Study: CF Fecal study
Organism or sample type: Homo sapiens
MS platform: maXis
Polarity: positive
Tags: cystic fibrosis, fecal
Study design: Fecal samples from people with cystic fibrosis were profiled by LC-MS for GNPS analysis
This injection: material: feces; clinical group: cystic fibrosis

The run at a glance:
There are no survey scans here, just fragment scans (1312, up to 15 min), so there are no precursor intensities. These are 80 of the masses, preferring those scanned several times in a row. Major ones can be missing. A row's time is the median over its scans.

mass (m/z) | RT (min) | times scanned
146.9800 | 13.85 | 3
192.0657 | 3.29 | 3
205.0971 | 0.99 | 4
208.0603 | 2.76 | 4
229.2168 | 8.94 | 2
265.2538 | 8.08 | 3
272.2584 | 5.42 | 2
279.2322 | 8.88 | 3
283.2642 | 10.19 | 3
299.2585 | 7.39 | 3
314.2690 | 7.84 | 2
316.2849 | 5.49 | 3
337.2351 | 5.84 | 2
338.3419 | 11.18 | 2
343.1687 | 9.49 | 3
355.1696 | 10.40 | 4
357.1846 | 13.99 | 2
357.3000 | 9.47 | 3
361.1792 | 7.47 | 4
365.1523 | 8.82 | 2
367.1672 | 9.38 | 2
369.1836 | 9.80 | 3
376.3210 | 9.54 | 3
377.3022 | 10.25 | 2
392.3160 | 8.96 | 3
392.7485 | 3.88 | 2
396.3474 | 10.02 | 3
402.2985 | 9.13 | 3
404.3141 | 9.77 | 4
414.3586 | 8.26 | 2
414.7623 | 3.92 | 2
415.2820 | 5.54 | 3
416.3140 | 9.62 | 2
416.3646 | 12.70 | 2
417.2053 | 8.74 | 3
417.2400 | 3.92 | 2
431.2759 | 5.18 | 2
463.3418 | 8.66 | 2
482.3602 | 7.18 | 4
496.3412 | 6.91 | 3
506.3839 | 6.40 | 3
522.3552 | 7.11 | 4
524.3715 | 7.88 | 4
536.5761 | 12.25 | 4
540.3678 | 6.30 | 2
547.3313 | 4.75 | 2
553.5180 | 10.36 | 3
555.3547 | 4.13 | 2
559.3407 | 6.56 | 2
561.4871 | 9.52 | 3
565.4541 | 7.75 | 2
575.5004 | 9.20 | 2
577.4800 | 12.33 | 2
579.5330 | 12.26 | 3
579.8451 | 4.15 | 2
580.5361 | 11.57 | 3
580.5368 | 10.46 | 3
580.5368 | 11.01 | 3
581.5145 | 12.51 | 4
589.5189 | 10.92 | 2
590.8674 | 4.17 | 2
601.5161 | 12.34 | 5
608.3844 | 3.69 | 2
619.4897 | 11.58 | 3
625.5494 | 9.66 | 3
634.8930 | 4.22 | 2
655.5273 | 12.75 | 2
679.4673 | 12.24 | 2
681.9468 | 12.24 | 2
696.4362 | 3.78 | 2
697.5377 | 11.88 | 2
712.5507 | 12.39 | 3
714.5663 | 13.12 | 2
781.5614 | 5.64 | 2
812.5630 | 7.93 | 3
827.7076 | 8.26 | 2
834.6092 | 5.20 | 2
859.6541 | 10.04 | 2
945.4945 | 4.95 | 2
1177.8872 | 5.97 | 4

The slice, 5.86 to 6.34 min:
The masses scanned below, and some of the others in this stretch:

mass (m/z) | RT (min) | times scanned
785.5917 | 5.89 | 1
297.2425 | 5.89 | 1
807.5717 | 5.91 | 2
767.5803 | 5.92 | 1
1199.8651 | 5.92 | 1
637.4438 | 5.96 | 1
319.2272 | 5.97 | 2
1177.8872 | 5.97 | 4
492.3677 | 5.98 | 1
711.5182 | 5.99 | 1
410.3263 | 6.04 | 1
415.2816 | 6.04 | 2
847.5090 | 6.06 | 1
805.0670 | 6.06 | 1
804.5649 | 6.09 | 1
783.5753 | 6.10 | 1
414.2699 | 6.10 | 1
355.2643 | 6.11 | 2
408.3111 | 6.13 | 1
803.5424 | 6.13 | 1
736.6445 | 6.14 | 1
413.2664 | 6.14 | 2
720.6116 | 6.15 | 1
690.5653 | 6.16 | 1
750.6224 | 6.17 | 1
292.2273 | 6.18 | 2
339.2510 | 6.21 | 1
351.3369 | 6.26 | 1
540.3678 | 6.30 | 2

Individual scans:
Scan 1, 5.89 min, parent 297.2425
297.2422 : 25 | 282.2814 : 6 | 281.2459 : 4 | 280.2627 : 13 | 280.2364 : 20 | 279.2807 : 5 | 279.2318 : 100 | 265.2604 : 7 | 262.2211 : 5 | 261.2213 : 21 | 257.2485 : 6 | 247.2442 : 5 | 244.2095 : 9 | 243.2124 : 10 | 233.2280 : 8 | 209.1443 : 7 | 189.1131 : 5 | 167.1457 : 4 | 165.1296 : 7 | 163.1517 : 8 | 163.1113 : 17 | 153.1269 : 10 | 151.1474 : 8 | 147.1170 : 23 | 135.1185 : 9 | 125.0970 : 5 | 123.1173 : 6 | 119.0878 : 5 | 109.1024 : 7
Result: C18H33O3+; most likely C18H32O3 as [M+H]+. No structure assigned. A better scan would help confirm this.
Assigned peaks:
- m/z 123.1173 C9H15+
- m/z 125.0970 C8H13O+
- m/z 147.1170 C11H15+
- m/z 151.1474 C11H19+
- m/z 153.1269 C10H17O+
- m/z 163.1113 C11H15O+
- m/z 261.2213 C18H29O+
- m/z 279.2318 C18H31O2+
- m/z 297.2422 precursor

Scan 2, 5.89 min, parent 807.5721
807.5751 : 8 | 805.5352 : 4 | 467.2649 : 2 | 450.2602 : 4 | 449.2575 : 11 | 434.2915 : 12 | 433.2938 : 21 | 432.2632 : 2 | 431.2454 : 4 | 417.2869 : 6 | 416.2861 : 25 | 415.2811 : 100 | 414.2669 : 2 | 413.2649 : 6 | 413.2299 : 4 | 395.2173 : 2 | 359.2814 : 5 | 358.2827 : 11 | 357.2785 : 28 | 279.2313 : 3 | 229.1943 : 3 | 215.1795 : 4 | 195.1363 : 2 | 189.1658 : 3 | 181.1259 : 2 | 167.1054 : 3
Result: Ion formula C48H80NaO8+; adduct and structure open. Class: Steroids and steroid derivatives.
Assigned peaks:
- m/z 413.2649 C24H38NaO4+
- m/z 415.2811 C24H40NaO4+
- m/z 807.5751 precursor

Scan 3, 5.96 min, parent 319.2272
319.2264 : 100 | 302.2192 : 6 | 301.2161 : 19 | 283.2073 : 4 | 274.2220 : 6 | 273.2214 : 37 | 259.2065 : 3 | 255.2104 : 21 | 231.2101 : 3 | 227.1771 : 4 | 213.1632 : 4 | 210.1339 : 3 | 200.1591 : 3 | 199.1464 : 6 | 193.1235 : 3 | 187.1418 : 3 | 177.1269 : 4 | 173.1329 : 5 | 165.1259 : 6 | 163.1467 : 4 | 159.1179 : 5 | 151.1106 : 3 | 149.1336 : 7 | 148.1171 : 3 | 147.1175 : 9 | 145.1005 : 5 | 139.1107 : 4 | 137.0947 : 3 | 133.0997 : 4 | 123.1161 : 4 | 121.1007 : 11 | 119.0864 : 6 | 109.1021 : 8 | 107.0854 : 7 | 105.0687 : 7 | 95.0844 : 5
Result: Ion formula C20H31O3+; adduct and structure open. Class: Prenol lipids.
Assigned peaks:
- m/z 107.0854 C8H11+
- m/z 109.1021 C8H13+
- m/z 119.0864 C9H11+
- m/z 121.1007 C9H13+
- m/z 123.1161 C9H15+
- m/z 139.1107 C9H15O+
- m/z 145.1005 C11H13+
- m/z 147.1175 C11H15+
- m/z 173.1329 C13H17+
- m/z 177.1269 C12H17O+
- m/z 193.1235 C12H17O2+
- m/z 213.1632 C16H21+
- m/z 231.2101 C17H27+
- m/z 255.2104 C19H27+
- m/z 259.2065 C18H27O+
- m/z 273.2214 C19H29O+
- m/z 283.2073 C20H27O+
- m/z 301.2161 C20H29O2+
- m/z 319.2264 precursor

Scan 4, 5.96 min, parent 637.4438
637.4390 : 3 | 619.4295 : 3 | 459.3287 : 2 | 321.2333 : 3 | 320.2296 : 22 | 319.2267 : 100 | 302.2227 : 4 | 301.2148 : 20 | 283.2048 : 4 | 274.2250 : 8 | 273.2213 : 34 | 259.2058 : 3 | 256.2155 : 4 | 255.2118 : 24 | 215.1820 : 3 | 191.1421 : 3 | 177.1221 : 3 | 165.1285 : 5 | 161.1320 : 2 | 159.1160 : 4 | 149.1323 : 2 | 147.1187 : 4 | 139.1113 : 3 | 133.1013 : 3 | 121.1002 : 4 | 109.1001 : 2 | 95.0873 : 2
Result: Ion formula C40H61O6+; adduct and structure open.
Assigned peaks:
- m/z 121.1002 C9H13+
- m/z 159.1160 C12H15+
- m/z 255.2118 C19H27+
- m/z 273.2213 C19H29O+
- m/z 283.2048 C20H27O+
- m/z 301.2148 C20H29O2+
- m/z 319.2267 C20H31O3+
- m/z 637.4390 precursor

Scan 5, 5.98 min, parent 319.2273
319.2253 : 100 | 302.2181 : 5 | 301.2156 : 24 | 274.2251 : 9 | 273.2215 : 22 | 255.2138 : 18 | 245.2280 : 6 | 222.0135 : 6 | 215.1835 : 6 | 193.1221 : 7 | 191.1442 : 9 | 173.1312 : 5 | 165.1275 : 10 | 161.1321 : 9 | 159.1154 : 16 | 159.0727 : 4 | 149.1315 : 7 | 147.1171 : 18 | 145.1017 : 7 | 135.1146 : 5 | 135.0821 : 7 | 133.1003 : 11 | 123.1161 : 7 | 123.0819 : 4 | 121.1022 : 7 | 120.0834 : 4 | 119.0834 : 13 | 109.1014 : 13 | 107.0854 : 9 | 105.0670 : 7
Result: Ion formula C20H31O3+; adduct and structure open. Class: Prenol lipids.
Assigned peaks:
- m/z 107.0854 C8H11+
- m/z 109.1014 C8H13+
- m/z 121.1022 C9H13+
- m/z 123.1161 C9H15+
- m/z 133.1003 C10H13+
- m/z 145.1017 C11H13+
- m/z 147.1171 C11H15+
- m/z 149.1315 C11H17+
- m/z 161.1321 C12H17+
- m/z 165.1275 C11H17O+
- m/z 191.1442 C13H19O+
- m/z 193.1221 C12H17O2+
- m/z 245.2280 C18H29+
- m/z 273.2215 C19H29O+
- m/z 301.2156 C20H29O2+
- m/z 319.2253 precursor

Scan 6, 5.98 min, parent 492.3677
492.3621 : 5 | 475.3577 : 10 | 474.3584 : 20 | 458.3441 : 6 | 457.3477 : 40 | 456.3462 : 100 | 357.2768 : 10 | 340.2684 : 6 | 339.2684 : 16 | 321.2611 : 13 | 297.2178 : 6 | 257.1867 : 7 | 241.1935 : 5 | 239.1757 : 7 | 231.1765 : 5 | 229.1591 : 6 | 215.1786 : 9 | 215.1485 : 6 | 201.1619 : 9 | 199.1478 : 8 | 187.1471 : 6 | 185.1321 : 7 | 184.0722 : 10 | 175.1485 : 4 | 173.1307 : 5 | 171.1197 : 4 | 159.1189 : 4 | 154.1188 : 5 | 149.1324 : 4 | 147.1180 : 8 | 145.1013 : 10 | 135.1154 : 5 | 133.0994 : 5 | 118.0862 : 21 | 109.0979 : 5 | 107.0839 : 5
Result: Best ion formula, uncertain: C29H50NO5+. A better scan would help confirm this.
Assigned peaks:
- m/z 118.0862 C5H12NO2+
- m/z 145.1013 C11H13+
- m/z 149.1324 C11H17+
- m/z 175.1485 C13H19+
- m/z 185.1321 C14H17+
- m/z 187.1471 C14H19+
- m/z 199.1478 C15H19+
- m/z 215.1786 C16H23+
- m/z 229.1591 C16H21O+
- m/z 241.1935 C18H25+
- m/z 357.2768 C24H37O2+
- m/z 456.3462 C29H46NO3+
- m/z 474.3584 C29H48NO4+

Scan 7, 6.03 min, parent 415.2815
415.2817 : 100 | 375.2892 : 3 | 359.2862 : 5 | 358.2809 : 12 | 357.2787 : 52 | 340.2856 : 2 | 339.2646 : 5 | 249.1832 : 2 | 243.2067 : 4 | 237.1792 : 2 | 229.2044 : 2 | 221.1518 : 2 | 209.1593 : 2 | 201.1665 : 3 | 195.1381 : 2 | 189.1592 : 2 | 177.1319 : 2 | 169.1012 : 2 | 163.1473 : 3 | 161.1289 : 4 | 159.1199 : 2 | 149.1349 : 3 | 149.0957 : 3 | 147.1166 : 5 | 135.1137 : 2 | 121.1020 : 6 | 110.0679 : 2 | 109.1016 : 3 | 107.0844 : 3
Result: Ion formula C24H40NaO4+; adduct and structure open. Class: Steroids and steroid derivatives.
Assigned peaks:
- m/z 109.1016 C8H13+
- m/z 121.1020 C9H13+
- m/z 147.1166 C11H15+
- m/z 149.0957 C10H13O+
- m/z 163.1473 C12H19+
- m/z 221.1518 C12H22NaO2+
- m/z 339.2646 C22H36NaO+
- m/z 415.2817 precursor

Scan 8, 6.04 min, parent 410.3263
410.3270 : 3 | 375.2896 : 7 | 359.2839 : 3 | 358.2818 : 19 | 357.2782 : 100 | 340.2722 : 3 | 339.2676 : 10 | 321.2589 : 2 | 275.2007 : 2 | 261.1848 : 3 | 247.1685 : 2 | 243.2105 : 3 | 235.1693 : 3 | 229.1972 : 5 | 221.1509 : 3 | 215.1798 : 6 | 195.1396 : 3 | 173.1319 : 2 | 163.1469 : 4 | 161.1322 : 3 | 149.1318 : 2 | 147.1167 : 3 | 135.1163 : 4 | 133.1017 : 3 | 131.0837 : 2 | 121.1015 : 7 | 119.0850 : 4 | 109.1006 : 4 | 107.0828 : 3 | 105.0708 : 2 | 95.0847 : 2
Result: Deoxycholic acid, C24H40O4, [M+NH4]+, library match (level 2). SMILES CC(CCC(=O)O)C1CCC2C3CCC4CC(O)CCC4(C)C3CC(O)C12C The spectrum does not separate it from ChenoDeoxyCholic acid (CC(CCC(=O)O)C1CCC2C3C(O)CC4CC(O)CCC4(C)C3CCC12C). Compound class: Lipids and lipid-like molecules / Steroids and steroid derivatives.
Assigned peaks:
- m/z 95.0847 C7H11+
- m/z 105.0708 C8H9+
- m/z 109.1006 C8H13+
- m/z 119.0850 C9H11+
- m/z 121.1015 C9H13+
- m/z 133.1017 C10H13+
- m/z 135.1163 C10H15+
- m/z 147.1167 C11H15+
- m/z 149.1318 C11H17+
- m/z 161.1322 C12H17+
- m/z 215.1798 C16H23+
- m/z 321.2589 C24H33+
- m/z 339.2676 C24H35O+
- m/z 357.2782 C24H37O2+
- m/z 375.2896 C24H39O3+
- m/z 410.3270 precursor

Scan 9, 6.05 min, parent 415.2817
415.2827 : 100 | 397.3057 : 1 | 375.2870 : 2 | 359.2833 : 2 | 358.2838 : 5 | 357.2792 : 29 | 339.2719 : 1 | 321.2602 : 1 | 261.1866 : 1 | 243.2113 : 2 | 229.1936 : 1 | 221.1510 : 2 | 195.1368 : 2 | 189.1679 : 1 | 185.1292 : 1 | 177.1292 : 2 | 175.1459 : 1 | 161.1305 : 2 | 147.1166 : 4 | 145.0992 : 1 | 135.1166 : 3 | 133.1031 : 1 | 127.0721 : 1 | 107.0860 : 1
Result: Appears at about the same time as scan 8, and together they fit one molecule, C24H40O4, as [M+NH4]+ there and [M+Na]+ here. That would make the ion C24H40NaO4+.
Assigned peaks:
- m/z 107.0860 C8H11+
- m/z 127.0721 C5H12NaO2+
- m/z 135.1166 C10H15+
- m/z 147.1166 C11H15+
- m/z 221.1510 C12H22NaO2+
- m/z 243.2113 C18H27+
- m/z 261.1866 C17H25O2+
- m/z 357.2792 C24H37O2+
- m/z 415.2827 precursor

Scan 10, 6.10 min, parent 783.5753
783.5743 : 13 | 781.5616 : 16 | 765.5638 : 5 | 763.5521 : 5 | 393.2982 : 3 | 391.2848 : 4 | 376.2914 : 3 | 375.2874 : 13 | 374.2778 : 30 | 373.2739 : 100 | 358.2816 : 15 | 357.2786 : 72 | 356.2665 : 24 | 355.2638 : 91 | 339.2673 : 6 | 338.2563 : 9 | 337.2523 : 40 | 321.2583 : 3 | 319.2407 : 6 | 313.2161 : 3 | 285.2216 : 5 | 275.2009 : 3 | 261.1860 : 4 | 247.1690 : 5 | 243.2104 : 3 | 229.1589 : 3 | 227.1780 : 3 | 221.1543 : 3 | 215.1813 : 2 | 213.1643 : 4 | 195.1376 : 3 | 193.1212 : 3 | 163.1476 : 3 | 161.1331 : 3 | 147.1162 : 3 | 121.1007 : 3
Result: Best ion formula, uncertain: C48H79O8+.
Assigned peaks:
- m/z 213.1643 C16H21+
- m/z 247.1690 C16H23O2+
- m/z 261.1860 C17H25O2+
- m/z 285.2216 C20H29O+
- m/z 319.2407 C24H31+
- m/z 337.2523 C24H33O+
- m/z 339.2673 C24H35O+
- m/z 355.2638 C24H35O2+
- m/z 357.2786 C24H37O2+
- m/z 373.2739 C24H37O3+
- m/z 375.2874 C24H39O3+
- m/z 765.5638 C48H77O7+
- m/z 783.5743 precursor

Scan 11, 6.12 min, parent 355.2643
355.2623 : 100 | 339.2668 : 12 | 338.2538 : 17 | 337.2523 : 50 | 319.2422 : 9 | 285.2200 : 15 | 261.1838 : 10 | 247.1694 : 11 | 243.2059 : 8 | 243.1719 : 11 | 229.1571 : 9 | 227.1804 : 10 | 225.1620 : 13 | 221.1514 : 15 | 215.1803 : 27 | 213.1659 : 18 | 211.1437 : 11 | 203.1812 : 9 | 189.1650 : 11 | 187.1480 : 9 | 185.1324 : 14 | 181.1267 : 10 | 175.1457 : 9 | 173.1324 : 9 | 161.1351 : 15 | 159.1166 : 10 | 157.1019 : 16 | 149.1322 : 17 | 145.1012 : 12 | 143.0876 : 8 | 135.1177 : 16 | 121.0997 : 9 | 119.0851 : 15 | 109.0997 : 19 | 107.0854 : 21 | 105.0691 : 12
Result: Ion formula C24H35O2+; adduct and structure open. Class: Steroids and steroid derivatives. May be an in-source fragment.
Assigned peaks:
- m/z 105.0691 C8H9+
- m/z 107.0854 C8H11+
- m/z 119.0851 C9H11+
- m/z 135.1177 C10H15+
- m/z 145.1012 C11H13+
- m/z 149.1322 C11H17+
- m/z 157.1019 C12H13+
- m/z 159.1166 C12H15+
- m/z 173.1324 C13H17+
- m/z 185.1324 C14H17+
- m/z 187.1480 C14H19+
- m/z 189.1650 C14H21+
- m/z 215.1803 C16H23+
- m/z 227.1804 C17H23+
- m/z 247.1694 C16H23O2+
- m/z 261.1838 C17H25O2+
- m/z 285.2200 C20H29O+
- m/z 319.2422 C24H31+
- m/z 337.2523 C24H33O+
- m/z 355.2623 precursor

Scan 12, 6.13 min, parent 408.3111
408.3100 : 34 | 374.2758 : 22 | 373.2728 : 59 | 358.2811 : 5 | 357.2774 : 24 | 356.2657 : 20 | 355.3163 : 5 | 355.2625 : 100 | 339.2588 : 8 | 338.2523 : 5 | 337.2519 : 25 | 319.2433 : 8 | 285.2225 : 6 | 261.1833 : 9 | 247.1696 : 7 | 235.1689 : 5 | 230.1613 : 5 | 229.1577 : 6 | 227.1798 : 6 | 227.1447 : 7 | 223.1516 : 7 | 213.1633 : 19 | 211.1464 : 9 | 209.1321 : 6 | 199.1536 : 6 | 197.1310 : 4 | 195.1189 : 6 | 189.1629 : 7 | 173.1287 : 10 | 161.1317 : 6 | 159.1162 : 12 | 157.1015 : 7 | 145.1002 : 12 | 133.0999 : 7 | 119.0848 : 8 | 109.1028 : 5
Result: [M+NH4]+ of C24H38O4; a weak lead is 7alpha-hydroxy-3-oxo-5beta-cholan-24-oate, CC(CCC(=O)O)C1CCC2C3C(O)CC4CC(=O)CCC4(C)C3CCC12C or something close to it. Class: Steroids and steroid derivatives.
Structure candidates for C24H38O4 [M+NH4]+, most likely first:
- 7alpha-hydroxy-3-oxo-5beta-cholan-24-oate, CC(CCC(=O)O)C1CCC2C3C(O)CC4CC(=O)CCC4(C)C3CCC12C (40%)
- 12alpha-hydroxy-3-oxo-5beta-cholan-24-oate, CC(CCC(=O)O)C1CCC2C3CCC4CC(=O)CCC4(C)C3CC(O)C12C (24%)
- 3beta-Hydroxy-11-oxo-5beta-cholan-24-oic Acid, CC(CCC(=O)O)C1CCC2C3CCC4CC(O)CCC4(C)C3C(=O)CC12C (6%)
- CC(CCC(=O)O)C1CCC2C3CC(=O)C4CC(O)CCC4(C)C3CCC12C (5%)
- other (25%)
Assigned peaks:
- m/z 119.0848 C9H11+
- m/z 145.1002 C11H13+
- m/z 157.1015 C12H13+
- m/z 159.1162 C12H15+
- m/z 161.1317 C12H17+
- m/z 189.1629 C14H21+
- m/z 209.1321 C16H17+
- m/z 213.1633 C16H21+
- m/z 235.1689 C15H23O2+
- m/z 247.1696 C16H23O2+
- m/z 261.1833 C17H25O2+
- m/z 319.2433 C24H31+
- m/z 337.2519 C24H33O+
- m/z 355.2625 C24H35O2+
- m/z 373.2728 C24H37O3+
- m/z 408.3100 precursor

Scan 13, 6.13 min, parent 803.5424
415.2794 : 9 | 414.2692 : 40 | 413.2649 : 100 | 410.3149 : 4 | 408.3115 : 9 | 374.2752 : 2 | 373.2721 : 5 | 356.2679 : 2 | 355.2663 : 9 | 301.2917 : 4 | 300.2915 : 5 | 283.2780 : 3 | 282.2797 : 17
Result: Appears at about the same time as scan 12, and the two masses fit one molecule, C24H38O4, as [M+NH4]+ there and [2M+Na]+ here. The ion is then C48H76NaO8+.
Assigned peaks:
- m/z 413.2649 C24H38NaO4+
- m/z 415.2794 C24H40NaO4+

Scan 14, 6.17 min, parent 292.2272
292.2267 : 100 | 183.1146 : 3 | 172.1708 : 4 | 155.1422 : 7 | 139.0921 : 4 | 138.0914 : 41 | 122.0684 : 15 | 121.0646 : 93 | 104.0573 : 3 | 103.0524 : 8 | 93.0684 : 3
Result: Level 2: N-[2-(4-hydroxyphenyl)ethyl]decanamide | C18H29NO2 | [M+H]+ | C(CC)CCCCCCC(=O)NCCc1ccc(O)cc1.
Assigned peaks:
- m/z 121.0646 C8H9O+ from *CCc1ccc(O)cc1
- m/z 138.0914 C8H12NO+ from *NCCc1ccc(O)cc1
- m/z 155.1422 C10H19O+ from *C(=O)CCCCCCCCC
- m/z 292.2267 precursor

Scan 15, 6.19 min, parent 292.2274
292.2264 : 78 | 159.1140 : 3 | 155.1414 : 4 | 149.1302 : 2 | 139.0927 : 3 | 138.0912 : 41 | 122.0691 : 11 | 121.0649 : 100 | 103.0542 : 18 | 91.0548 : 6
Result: Neutral formula C18H29NO2 ([M+H]+); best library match N-[2-(4-hydroxyphenyl)ethyl]decanamide, SMILES CCCCCCCCCC(=O)NCCc1ccc(O)cc1.
Assigned peaks:
- m/z 91.0548 C7H7+ benzyl/tropylium
- m/z 103.0542 C8H7+
- m/z 121.0649 C8H9O+ from *CCc1ccc(O)cc1
- m/z 138.0912 C8H12NO+ from *NCCc1ccc(O)cc1
- m/z 292.2264 precursor

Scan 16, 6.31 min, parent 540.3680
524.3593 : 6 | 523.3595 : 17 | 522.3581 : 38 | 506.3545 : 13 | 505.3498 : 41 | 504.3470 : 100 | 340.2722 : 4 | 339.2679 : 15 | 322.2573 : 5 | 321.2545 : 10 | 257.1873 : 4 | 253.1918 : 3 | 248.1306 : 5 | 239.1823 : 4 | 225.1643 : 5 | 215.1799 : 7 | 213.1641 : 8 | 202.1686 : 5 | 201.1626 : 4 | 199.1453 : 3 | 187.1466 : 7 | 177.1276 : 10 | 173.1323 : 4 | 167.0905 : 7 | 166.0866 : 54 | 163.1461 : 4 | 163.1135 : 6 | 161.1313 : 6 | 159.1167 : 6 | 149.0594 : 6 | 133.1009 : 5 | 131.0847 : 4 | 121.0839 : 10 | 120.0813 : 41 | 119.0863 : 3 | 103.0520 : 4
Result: [M+H]+ of C33H49NO5: Phe-DCA, CC(CCC(=O)NC(Cc1ccccc1)C(=O)O)C1CCC2C3CCC4CC(O)CCC4(C)C3CC(O)C12C, or an isomer much like it.
Assigned peaks:
- m/z 120.0813 C8H10N+
- m/z 131.0847 C10H11+
- m/z 133.1009 C10H13+
- m/z 149.0594 C9H9O2+
- m/z 159.1167 C12H15+
- m/z 166.0866 C9H12NO2+
- m/z 177.1276 C12H17O+
- m/z 201.1626 C15H21+
- m/z 213.1641 C16H21+
- m/z 215.1799 C16H23+
- m/z 225.1643 C17H21+
- m/z 339.2679 C24H35O+
- m/z 504.3470 C33H46NO3+
- m/z 522.3581 C33H48NO4+

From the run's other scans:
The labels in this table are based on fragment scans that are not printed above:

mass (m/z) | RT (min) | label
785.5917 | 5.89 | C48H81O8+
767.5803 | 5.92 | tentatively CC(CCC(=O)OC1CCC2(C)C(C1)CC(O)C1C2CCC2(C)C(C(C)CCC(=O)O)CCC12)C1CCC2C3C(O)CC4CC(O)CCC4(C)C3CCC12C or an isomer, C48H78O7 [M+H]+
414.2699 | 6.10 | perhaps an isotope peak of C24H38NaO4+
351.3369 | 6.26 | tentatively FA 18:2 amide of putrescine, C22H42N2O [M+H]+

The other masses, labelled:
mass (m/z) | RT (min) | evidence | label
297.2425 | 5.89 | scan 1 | probably C18H32O3 [M+H]+
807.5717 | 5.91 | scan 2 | C48H80NaO8+
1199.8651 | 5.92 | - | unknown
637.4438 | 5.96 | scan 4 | C40H61O6+
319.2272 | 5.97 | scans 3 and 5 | C20H31O3+
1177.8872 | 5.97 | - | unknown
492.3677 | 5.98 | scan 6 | tentatively C29H50NO5+
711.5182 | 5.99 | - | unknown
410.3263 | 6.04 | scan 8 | putatively Deoxycholic acid or an isomer, C24H40O4 [M+NH4]+
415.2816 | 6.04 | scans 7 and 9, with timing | probably [M+Na]+ of the molecule that gives 410.3263 (putatively Deoxycholic acid or an isomer)
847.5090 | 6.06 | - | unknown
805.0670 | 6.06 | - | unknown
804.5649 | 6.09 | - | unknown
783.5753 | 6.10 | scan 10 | tentatively C48H79O8+
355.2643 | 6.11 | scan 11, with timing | probably [M+H-2H2O]+ of the molecule that gives 408.3111 (tentatively 7alpha-hydroxy-3-oxo-5beta-cholan-24-oate or an isomer)
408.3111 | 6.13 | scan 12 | tentatively 7alpha-hydroxy-3-oxo-5beta-cholan-24-oate or an isomer, C24H38O4 [M+NH4]+
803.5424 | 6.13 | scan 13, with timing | probably [2M+Na]+ of the molecule that gives 408.3111 (tentatively 7alpha-hydroxy-3-oxo-5beta-cholan-24-oate or an isomer)
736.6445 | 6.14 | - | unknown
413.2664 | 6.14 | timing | probably [M+Na]+ of the molecule that gives 408.3111 (tentatively 7alpha-hydroxy-3-oxo-5beta-cholan-24-oate or an isomer)
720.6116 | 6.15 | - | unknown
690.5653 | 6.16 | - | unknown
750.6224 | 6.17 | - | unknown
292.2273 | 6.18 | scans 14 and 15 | putatively N-[2-(4-hydroxyphenyl)ethyl]decanamide, C18H29NO2 [M+H]+
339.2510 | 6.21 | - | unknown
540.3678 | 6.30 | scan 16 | Phe-DCA or an isomer, C33H49NO5 [M+H]+

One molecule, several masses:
- At 6.04 min, 2 masses probably come from one molecule, putatively Deoxycholic acid or an isomer (C24H40O4): 410.3263 [M+NH4]+ and 415.2816 [M+Na]+.
- At 6.13 min, 4 masses probably come from one molecule, tentatively 7alpha-hydroxy-3-oxo-5beta-cholan-24-oate or an isomer (C24H38O4): 408.3111 [M+NH4]+, 413.2664 [M+Na]+, 355.2643 [M+H-2H2O]+ and 803.5424 [2M+Na]+.